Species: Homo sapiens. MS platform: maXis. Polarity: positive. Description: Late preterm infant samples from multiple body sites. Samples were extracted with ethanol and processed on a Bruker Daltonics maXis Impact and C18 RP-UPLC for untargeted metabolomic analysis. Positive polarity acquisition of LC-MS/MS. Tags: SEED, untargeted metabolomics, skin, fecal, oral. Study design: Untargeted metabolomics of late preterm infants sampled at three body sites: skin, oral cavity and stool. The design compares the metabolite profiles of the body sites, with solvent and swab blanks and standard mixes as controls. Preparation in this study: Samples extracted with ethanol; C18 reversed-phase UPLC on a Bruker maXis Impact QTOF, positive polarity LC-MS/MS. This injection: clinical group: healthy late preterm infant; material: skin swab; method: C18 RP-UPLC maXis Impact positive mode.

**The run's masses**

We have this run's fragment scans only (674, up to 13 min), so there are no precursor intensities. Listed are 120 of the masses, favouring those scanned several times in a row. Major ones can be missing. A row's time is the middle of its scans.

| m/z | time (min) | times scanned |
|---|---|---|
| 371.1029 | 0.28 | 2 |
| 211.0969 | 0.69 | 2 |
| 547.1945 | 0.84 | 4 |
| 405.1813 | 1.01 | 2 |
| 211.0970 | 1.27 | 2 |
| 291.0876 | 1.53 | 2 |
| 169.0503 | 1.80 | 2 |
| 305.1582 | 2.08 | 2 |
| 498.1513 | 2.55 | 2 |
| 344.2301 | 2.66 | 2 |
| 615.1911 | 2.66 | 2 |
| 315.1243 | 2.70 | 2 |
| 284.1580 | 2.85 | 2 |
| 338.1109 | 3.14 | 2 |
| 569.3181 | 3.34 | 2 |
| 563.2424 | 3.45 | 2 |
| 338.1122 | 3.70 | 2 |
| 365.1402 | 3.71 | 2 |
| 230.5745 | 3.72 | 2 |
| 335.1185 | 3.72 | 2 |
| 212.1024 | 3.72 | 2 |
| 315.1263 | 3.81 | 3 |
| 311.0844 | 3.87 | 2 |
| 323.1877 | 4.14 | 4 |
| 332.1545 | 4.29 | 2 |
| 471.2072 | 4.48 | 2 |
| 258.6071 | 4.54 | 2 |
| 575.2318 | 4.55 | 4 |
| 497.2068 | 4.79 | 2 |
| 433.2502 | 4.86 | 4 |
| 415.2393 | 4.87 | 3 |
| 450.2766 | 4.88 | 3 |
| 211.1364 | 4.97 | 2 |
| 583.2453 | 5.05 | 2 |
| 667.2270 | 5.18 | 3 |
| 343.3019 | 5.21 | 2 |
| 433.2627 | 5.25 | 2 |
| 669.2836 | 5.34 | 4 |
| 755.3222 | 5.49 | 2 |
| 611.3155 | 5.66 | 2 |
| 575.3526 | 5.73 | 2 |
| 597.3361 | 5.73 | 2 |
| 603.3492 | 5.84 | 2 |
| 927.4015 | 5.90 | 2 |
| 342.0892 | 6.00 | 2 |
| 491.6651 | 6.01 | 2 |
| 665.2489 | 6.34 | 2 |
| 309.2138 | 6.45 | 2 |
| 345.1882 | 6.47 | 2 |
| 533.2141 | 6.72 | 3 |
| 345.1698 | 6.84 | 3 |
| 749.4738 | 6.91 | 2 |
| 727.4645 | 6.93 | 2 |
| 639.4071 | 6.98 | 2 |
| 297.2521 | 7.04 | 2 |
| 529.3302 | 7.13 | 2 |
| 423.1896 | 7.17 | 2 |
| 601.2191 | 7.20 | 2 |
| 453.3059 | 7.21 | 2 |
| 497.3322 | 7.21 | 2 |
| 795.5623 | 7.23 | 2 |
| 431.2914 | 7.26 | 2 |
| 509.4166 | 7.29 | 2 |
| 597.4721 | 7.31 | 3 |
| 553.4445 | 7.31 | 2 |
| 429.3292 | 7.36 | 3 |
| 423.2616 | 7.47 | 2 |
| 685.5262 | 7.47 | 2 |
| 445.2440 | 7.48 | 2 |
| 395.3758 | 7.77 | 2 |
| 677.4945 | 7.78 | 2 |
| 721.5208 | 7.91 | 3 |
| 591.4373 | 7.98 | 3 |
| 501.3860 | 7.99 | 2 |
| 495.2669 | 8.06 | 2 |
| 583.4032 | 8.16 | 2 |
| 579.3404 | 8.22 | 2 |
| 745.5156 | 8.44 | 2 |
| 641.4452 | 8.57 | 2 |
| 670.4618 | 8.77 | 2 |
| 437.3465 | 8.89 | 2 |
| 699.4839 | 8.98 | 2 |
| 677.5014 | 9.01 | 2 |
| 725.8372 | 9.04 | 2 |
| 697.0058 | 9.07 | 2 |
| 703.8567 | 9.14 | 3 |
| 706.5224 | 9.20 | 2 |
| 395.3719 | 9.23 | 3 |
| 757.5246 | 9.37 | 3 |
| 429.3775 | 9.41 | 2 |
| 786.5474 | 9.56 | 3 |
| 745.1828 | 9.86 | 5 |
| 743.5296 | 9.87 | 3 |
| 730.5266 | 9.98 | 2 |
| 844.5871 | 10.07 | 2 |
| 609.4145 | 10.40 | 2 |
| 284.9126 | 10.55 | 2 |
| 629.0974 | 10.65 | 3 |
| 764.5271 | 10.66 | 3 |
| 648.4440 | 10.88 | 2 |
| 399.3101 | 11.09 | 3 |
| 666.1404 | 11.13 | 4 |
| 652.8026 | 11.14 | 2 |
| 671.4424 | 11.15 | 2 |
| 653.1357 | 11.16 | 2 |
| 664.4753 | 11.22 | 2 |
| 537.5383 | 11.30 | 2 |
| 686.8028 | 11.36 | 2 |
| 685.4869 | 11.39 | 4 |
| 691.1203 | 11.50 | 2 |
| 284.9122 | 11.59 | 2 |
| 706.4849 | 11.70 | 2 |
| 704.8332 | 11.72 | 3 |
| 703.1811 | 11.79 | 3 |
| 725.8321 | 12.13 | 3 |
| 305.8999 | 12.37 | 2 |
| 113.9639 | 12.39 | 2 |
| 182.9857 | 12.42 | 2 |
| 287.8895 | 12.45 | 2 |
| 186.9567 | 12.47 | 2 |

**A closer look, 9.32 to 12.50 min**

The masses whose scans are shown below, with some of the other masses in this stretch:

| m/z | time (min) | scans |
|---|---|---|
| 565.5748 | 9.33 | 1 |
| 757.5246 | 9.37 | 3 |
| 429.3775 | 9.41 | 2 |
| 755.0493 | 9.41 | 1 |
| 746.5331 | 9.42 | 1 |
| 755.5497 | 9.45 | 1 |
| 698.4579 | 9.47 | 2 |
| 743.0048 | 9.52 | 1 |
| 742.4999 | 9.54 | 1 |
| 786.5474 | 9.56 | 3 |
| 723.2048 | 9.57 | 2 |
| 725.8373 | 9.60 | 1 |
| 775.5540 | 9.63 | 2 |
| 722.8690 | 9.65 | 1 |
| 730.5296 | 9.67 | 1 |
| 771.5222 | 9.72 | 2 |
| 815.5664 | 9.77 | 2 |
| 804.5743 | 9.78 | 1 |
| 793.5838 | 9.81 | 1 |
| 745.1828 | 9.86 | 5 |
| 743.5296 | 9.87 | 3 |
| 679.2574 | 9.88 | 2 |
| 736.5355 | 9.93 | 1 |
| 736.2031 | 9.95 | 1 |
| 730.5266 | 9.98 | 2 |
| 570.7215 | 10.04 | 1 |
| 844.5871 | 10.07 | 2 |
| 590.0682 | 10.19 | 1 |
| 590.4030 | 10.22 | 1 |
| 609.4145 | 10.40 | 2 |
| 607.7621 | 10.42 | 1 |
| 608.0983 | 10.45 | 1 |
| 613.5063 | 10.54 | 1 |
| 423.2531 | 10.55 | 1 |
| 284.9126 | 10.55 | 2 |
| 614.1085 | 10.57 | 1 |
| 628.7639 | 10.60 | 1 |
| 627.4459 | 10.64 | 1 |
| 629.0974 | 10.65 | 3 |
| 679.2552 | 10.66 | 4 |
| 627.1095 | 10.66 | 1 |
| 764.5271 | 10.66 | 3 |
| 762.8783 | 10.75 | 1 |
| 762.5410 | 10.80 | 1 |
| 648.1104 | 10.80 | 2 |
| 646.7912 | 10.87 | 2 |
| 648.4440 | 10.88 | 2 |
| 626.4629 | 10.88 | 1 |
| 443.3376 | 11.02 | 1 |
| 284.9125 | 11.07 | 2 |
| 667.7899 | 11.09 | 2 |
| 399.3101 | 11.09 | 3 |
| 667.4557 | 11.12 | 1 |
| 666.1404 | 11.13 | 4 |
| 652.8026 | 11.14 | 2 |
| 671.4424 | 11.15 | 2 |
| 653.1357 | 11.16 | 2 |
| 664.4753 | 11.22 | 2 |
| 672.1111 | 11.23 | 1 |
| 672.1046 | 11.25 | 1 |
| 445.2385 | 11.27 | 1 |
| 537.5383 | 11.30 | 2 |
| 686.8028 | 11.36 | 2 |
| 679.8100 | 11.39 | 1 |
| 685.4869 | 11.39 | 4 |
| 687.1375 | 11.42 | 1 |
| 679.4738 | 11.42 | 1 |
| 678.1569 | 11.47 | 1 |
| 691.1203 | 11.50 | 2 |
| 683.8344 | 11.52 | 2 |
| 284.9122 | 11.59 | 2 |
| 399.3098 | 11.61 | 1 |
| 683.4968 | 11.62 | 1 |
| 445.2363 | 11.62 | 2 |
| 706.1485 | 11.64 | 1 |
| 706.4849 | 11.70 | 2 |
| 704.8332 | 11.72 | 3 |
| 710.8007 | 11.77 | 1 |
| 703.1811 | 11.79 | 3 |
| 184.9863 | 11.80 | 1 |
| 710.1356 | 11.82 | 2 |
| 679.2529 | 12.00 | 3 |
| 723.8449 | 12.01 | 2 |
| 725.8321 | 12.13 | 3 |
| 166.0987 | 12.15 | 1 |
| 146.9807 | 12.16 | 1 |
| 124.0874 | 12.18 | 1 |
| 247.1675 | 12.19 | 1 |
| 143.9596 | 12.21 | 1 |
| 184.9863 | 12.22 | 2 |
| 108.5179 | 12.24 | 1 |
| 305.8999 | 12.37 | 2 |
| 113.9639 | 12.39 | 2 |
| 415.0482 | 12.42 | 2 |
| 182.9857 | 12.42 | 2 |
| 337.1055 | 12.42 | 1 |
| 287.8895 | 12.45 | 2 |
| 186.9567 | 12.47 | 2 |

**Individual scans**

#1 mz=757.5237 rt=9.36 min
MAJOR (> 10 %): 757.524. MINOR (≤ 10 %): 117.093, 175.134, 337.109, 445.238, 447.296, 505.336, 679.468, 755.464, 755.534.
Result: Ion formula probably C42H75N2NaO6P+. This ion alone may not settle the call.

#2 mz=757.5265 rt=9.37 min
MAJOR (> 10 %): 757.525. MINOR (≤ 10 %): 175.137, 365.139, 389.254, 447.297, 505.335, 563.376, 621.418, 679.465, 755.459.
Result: Ion formula probably C42H75N2NaO6P+. This ion alone may not settle the call. Estimated probability 0.87.

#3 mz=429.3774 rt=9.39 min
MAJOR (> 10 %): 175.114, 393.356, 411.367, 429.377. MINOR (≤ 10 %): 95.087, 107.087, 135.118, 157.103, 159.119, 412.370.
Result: Ion formula probably C29H49O2+. Estimated probability 0.59.
Assigned peaks: 95.087 C7H11+; 107.087 C8H11+; 135.118 C10H15+; 157.103 C12H13+; 159.119 C12H15+; 175.114 C12H15O+; 393.356 C29H45+ (2 H2O lost); 411.367 C29H47O+ (H2O lost); 429.377 C29H49O2+ precursor

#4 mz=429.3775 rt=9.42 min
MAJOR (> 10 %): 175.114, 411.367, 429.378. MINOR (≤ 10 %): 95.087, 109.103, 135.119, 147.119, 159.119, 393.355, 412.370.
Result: Tentatively CCC(CCC(C)C1CCC2C3C(=O)C=C4CC(O)CCC4(C)C3CCC12C)C(C)C or a related isomer (C29H48O2, [M+H]+). Estimated probability 0.51. Class: Steroids and steroid derivatives.
Structure candidates for C29H48O2 [M+H]+, most likely first: CCC(CCC(C)C1CCC2C3C(=O)C=C4CC(O)CCC4(C)C3CCC12C)C(C)C (35%); CCC(CCC(C)C1CCC2C3C(C=O)=C4CC(O)CCC4(C)C3CCC12C)C(C)C (7%); Stigmastane-3,6-dione, CCC(CCC(C)C1CCC2C3CC(=O)C4CC(=O)CCC4(C)C3CCC12C)C(C)C (5%); none of these (53%)
Assigned peaks: 95.087 C7H11+; 109.103 C8H13+; 135.119 C10H15+; 147.119 C11H15+; 175.114 C12H15O+; 393.355 C29H45+ (2 H2O lost); 411.367 C29H47O+ (H2O lost); 429.378 C29H49O2+ precursor

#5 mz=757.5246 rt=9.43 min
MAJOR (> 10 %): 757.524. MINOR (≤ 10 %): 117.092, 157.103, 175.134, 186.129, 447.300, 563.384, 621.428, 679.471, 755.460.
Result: Ion formula probably C42H75N2NaO6P+. This ion alone may not settle the call. Estimated probability 0.88.
Assigned peaks: 117.092 C6H13O2+; 186.129 C13H16N+; 757.524 C42H75N2NaO6P+ precursor

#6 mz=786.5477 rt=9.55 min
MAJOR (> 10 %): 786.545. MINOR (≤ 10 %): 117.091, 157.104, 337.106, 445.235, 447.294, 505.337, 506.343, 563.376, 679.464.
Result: Ion formula probably C44H78NNaO7P+. This ion alone may not settle the call.

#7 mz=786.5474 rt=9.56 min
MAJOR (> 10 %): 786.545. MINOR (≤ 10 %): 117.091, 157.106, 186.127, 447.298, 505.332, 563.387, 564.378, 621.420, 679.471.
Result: Tentatively the lipid PC O-36:6 (C44H78NO7P, [M+Na]+). This ion alone may not settle the call. Estimated probability 0.64.
Assigned peaks: 117.091 C6H13O2+; 447.298 C25H45NaO3P+; 786.545 C44H78NNaO7P+ precursor

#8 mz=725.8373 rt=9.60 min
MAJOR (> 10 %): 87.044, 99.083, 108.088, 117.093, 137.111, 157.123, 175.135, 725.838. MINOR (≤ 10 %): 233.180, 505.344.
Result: By mass alone: 117.093 C6H13O2+, 87.044 C4H7O2+. No confident formula. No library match.

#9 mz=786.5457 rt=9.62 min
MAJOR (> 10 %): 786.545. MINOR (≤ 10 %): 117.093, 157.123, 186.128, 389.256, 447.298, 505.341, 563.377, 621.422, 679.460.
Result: Likely the lipid PC O-36:6 (C44H78NO7P, [M+Na]+). This ion alone may not settle the call. Estimated probability 0.74.
Assigned peaks: 117.093 C6H13O2+; 157.123 C9H17O2+; 186.128 C13H16N+; 786.545 C44H78NNaO7P+ precursor

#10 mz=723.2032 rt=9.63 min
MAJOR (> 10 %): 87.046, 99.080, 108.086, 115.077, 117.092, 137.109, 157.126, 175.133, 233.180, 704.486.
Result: By mass alone: 137.109 C8H13N2+, 115.077 C6H11O2+. No confident formula. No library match.

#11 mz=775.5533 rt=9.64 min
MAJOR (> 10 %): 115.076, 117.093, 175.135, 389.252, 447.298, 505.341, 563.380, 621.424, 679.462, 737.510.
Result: By mass alone: 117.093 C6H13O2+. No confident formula. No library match.

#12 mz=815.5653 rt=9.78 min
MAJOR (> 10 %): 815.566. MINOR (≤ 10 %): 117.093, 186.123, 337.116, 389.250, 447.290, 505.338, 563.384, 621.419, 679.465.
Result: Ion formula probably C46H81NaO8P+. This ion alone may not settle the call. Estimated probability 0.76.
Assigned peaks: 117.093 C6H13O2+; 505.338 C28H51NaO4P+; 815.566 C46H81NaO8P+ precursor

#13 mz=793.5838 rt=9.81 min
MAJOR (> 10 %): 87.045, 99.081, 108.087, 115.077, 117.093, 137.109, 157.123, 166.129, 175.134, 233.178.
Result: By mass alone: 137.109 C8H13N2+, 87.045 C4H7O2+. No confident formula. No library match.

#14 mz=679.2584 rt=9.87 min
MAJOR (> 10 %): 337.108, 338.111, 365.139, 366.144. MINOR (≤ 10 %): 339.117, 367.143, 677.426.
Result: Ranked ion formulas (unconfirmed): C33H43O15+, score 0.36. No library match.

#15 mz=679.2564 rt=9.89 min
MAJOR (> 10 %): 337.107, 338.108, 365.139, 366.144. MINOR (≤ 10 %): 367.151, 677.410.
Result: Ranked ion formulas (unconfirmed): C33H43O15+, score 0.22. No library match.

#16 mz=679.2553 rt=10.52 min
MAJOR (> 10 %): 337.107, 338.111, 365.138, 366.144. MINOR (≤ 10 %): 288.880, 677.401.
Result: Ranked ion formulas (unconfirmed): C40H39O10+, score 0.27. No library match.

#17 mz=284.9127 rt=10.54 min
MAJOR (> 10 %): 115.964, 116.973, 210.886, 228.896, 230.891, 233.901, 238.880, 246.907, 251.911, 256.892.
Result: Reads as inorganic or metal-containing ion. Estimated probability 0.80.

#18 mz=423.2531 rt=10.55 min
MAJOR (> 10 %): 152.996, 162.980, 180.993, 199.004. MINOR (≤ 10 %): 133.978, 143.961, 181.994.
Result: The ion is C20H40O7P+. A better scan would help confirm this. Some main peaks are unassigned, so the spectrum may be mixed.

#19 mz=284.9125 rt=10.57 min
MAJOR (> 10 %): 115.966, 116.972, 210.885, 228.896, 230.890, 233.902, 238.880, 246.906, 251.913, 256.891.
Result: Reads as inorganic or metal-containing ion. Estimated probability 0.80.

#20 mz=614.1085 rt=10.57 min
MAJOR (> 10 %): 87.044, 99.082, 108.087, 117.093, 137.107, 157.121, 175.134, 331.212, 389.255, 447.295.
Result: By mass alone: 117.093 C6H13O2+, 87.044 C4H7O2+. No confident formula. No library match.

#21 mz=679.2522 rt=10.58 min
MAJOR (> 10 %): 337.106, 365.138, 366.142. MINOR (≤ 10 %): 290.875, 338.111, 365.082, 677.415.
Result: Ranked ion formulas (unconfirmed): C40H39O10+, score 0.22; C38H40NaO10+, score 0.12; C29H43O18+, score 0.08. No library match.

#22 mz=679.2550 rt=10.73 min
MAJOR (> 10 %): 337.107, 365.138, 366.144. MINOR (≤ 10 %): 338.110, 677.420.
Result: Ranked ion formulas (unconfirmed): C40H39O10+, score 0.10. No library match.

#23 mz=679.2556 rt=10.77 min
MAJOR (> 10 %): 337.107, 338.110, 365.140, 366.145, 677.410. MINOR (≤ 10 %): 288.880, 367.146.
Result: Ranked ion formulas (unconfirmed): C40H39O10+, score 0.32. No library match.

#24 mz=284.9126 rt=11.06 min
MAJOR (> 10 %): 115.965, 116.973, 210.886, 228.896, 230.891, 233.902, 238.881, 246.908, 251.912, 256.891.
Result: Reads as inorganic or metal-containing ion. Estimated probability 0.80.

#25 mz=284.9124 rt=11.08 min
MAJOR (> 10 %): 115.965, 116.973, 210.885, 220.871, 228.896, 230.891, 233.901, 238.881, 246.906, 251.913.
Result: Reads as inorganic or metal-containing ion. Estimated probability 0.80.

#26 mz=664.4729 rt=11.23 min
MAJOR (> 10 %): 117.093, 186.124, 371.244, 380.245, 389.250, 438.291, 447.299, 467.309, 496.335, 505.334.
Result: By mass alone: 117.093 C6H13O2+. No confident formula. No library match.

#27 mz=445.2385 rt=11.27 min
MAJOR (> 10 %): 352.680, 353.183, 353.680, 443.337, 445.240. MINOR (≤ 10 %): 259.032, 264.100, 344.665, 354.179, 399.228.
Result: Ion formula probably C20H39NaO7P+. A better scan would help confirm this. Some main peaks are unassigned, so the spectrum may be mixed.

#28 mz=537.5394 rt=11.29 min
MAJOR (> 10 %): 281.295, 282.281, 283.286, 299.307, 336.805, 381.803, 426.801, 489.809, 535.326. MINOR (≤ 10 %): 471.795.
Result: Tentatively N-[2-(hexadecanoylamino)ethyl]hexadecanamide, CCCCCCCCCCCCCCCC(=O)NCCNC(=O)CCCCCCCCCCCCCCC or a related isomer (C34H68N2O2, [M+H]+). Estimated probability 0.65.
Assigned peaks: 281.295 C18H37N2+; 282.281 C18H36NO+; 299.307 C18H39N2O+

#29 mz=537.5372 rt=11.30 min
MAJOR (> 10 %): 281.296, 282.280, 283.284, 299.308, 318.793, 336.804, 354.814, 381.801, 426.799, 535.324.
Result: Tentatively N-[2-(hexadecanoylamino)ethyl]hexadecanamide, CCCCCCCCCCCCCCCC(=O)NCCNC(=O)CCCCCCCCCCCCCCC or a related isomer (C34H68N2O2, [M+H]+). Estimated probability 0.65. Class: Fatty Acyls.
Assigned peaks: 281.296 C18H37N2+; 282.280 C18H36NO+; 299.308 C18H39N2O+

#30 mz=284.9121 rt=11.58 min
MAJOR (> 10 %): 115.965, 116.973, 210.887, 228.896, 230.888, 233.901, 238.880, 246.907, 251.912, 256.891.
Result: Reads as inorganic or metal-containing ion. Estimated probability 0.80.

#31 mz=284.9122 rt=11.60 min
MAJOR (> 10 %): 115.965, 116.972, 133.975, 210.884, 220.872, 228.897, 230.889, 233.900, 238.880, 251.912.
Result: Reads as inorganic or metal-containing ion. Estimated probability 0.80.

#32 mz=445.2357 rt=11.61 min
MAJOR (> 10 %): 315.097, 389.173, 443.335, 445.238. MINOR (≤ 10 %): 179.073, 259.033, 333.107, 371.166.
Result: Ion formula probably C20H39NaO7P+. A better scan would help confirm this. Some main peaks are unassigned, so the spectrum may be mixed.

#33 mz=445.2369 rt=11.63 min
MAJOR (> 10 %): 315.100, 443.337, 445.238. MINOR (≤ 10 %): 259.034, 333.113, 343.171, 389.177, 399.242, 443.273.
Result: Ion formula probably C20H39NaO7P+. A better scan would help confirm this. Some main peaks are unassigned, so the spectrum may be mixed.

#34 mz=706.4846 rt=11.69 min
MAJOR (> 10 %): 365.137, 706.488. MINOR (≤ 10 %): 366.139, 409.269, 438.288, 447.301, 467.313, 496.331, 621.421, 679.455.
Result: Ranked ion formulas (unconfirmed): C40H69NO7P+, score 0.24. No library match.

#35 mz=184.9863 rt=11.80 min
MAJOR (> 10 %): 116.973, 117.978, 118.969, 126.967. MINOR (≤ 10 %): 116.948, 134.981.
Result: Reads as inorganic or metal-containing ion. Estimated probability 0.80.

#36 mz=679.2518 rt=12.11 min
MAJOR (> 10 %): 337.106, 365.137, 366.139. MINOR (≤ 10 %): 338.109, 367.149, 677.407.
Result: Ranked ion formulas (unconfirmed): C40H39O10+, score 0.13. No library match.

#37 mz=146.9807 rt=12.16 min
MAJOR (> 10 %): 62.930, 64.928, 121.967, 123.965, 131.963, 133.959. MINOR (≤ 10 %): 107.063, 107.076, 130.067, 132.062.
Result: Reads as inorganic or metal-containing ion. Estimated probability 0.80.

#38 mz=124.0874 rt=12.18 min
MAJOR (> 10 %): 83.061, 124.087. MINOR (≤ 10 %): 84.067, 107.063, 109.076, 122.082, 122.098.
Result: The ion is C6H10N3+.

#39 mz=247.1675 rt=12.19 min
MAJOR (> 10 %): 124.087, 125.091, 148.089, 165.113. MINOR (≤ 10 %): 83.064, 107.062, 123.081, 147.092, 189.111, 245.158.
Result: Ion formula probably C12H19N6+. Estimated probability 0.74.
Assigned peaks: 107.062 C6H7N2+; 124.087 C6H10N3+; 148.089 C8H10N3+ (C4H9N3 lost); 165.113 C8H13N4+ (C4H6N2 lost)

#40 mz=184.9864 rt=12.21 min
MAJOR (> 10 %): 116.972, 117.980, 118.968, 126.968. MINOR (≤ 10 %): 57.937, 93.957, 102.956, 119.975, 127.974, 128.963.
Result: Reads as inorganic or metal-containing ion. Estimated probability 0.80.

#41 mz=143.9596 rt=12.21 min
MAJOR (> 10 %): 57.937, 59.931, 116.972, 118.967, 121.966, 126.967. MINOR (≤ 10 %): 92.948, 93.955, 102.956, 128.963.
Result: Reads as inorganic or metal-containing ion. Estimated probability 0.80.

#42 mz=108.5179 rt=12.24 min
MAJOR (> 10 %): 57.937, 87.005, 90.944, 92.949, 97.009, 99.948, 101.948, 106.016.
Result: Reads as inorganic or metal-containing ion. A better scan would help confirm this. Estimated probability 0.78.

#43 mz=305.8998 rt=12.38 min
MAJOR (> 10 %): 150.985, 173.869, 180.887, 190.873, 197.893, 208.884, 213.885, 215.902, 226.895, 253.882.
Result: Reads as inorganic or metal-containing ion. Estimated probability 0.80.

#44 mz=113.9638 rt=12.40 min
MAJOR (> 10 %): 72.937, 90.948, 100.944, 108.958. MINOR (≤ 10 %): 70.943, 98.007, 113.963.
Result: Reads as inorganic or metal-containing ion. Estimated probability 0.80.

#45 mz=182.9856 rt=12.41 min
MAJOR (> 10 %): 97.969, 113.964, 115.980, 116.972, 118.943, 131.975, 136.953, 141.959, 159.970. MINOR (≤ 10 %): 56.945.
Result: Reads as inorganic or metal-containing ion. Estimated probability 0.80.

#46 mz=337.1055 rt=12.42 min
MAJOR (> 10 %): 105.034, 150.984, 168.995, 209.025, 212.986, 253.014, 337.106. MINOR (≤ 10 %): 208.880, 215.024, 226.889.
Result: Ion formula probably C18H18NaO5+.

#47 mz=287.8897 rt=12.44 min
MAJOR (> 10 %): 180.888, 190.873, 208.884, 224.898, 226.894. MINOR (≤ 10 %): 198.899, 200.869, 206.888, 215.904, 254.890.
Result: Reads as inorganic or metal-containing ion. Estimated probability 0.80.

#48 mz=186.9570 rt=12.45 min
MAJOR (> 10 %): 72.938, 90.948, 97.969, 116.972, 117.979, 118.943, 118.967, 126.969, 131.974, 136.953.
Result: Reads as inorganic or metal-containing ion. Estimated probability 0.80.

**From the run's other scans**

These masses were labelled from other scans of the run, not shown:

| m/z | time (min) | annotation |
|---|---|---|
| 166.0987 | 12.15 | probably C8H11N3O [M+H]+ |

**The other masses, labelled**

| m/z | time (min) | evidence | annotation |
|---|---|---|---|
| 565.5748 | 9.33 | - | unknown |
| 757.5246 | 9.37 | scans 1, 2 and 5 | tentatively C42H75N2NaO6P+ |
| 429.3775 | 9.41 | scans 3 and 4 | tentatively CCC(CCC(C)C1CCC2C3C(=O)C=C4CC(O)CCC4(C)C3CCC12C)C(C)C or an isomer, C29H48O2 [M+H]+ |
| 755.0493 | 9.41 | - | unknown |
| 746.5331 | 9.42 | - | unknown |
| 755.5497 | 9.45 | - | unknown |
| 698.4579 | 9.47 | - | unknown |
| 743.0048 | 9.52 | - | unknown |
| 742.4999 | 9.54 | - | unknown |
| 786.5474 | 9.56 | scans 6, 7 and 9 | likely PC O-36:6, C44H78NO7P [M+Na]+ |
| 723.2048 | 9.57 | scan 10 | unknown |
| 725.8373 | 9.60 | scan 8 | unknown |
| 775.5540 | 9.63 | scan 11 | unknown |
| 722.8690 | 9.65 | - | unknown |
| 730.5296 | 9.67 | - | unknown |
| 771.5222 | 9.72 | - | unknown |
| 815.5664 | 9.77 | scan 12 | tentatively C46H81NaO8P+ |
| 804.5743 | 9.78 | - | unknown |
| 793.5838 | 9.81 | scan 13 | unknown |
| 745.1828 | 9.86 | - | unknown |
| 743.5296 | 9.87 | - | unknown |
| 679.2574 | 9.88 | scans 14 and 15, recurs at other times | unknown (perhaps background, or a peak's tail) |
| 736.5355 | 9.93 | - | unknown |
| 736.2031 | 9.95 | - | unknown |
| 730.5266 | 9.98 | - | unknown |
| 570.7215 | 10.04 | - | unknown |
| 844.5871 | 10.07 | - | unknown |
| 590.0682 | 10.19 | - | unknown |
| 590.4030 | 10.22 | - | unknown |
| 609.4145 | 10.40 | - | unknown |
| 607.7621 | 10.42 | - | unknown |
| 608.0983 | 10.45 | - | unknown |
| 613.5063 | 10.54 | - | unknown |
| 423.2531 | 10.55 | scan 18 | probably C20H40O7P+ (the spectrum may be mixed) |
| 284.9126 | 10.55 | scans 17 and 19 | probably an inorganic or metal-containing ion |
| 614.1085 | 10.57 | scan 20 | unknown |
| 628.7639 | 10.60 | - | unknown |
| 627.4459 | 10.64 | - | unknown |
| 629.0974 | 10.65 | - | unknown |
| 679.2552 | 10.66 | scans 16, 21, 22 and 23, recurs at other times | unknown (perhaps background, or a peak's tail) |
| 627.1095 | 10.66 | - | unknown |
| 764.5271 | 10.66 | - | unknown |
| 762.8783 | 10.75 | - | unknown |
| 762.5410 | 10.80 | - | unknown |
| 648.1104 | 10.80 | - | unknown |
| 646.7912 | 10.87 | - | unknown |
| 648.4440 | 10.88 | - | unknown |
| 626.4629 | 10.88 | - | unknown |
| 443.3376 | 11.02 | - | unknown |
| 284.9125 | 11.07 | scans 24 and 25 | probably an inorganic or metal-containing ion |
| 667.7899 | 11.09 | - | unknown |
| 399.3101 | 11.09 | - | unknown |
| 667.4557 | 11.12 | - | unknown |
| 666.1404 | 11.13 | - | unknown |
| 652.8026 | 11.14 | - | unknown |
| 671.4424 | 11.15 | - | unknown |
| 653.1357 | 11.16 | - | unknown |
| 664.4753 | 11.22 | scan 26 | unknown |
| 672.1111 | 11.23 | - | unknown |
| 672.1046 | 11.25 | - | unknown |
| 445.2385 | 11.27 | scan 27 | tentatively C20H39NaO7P+ (the spectrum may be mixed) |
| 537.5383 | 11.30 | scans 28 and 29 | tentatively N-[2-(hexadecanoylamino)ethyl]hexadecanamide or an isomer, C34H68N2O2 [M+H]+, usually a lab contaminant |
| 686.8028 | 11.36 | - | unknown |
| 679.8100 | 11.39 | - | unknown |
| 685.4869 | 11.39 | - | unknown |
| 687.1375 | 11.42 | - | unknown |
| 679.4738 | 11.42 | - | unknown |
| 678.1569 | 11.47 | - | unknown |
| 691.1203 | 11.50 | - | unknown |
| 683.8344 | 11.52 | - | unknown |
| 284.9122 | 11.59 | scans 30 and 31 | probably an inorganic or metal-containing ion |
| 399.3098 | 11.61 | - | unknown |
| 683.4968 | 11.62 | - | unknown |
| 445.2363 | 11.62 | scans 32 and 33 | tentatively C20H39NaO7P+ (the spectrum may be mixed) |
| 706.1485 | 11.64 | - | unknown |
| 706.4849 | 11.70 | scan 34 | unknown |
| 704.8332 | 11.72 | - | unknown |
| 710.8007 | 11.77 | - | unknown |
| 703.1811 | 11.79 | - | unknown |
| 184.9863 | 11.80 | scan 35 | probably an inorganic or metal-containing ion |
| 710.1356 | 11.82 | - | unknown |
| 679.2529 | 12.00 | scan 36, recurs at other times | unknown (perhaps background, or a peak's tail) |
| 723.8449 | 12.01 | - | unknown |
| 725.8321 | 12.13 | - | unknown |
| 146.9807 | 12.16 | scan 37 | probably an inorganic or metal-containing ion |
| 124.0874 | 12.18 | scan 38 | probably C6H10N3+ |
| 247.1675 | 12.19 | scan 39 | tentatively C12H19N6+ |
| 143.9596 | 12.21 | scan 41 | probably an inorganic or metal-containing ion |
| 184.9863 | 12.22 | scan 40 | probably an inorganic or metal-containing ion |
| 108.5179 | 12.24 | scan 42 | probably an inorganic or metal-containing ion |
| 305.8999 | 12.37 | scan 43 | probably an inorganic or metal-containing ion |
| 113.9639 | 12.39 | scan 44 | probably an inorganic or metal-containing ion |
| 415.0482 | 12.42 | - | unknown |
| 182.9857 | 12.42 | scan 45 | probably an inorganic or metal-containing ion |
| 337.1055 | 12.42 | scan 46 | tentatively C18H18NaO5+ |
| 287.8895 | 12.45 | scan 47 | probably an inorganic or metal-containing ion |
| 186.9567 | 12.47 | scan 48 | probably an inorganic or metal-containing ion |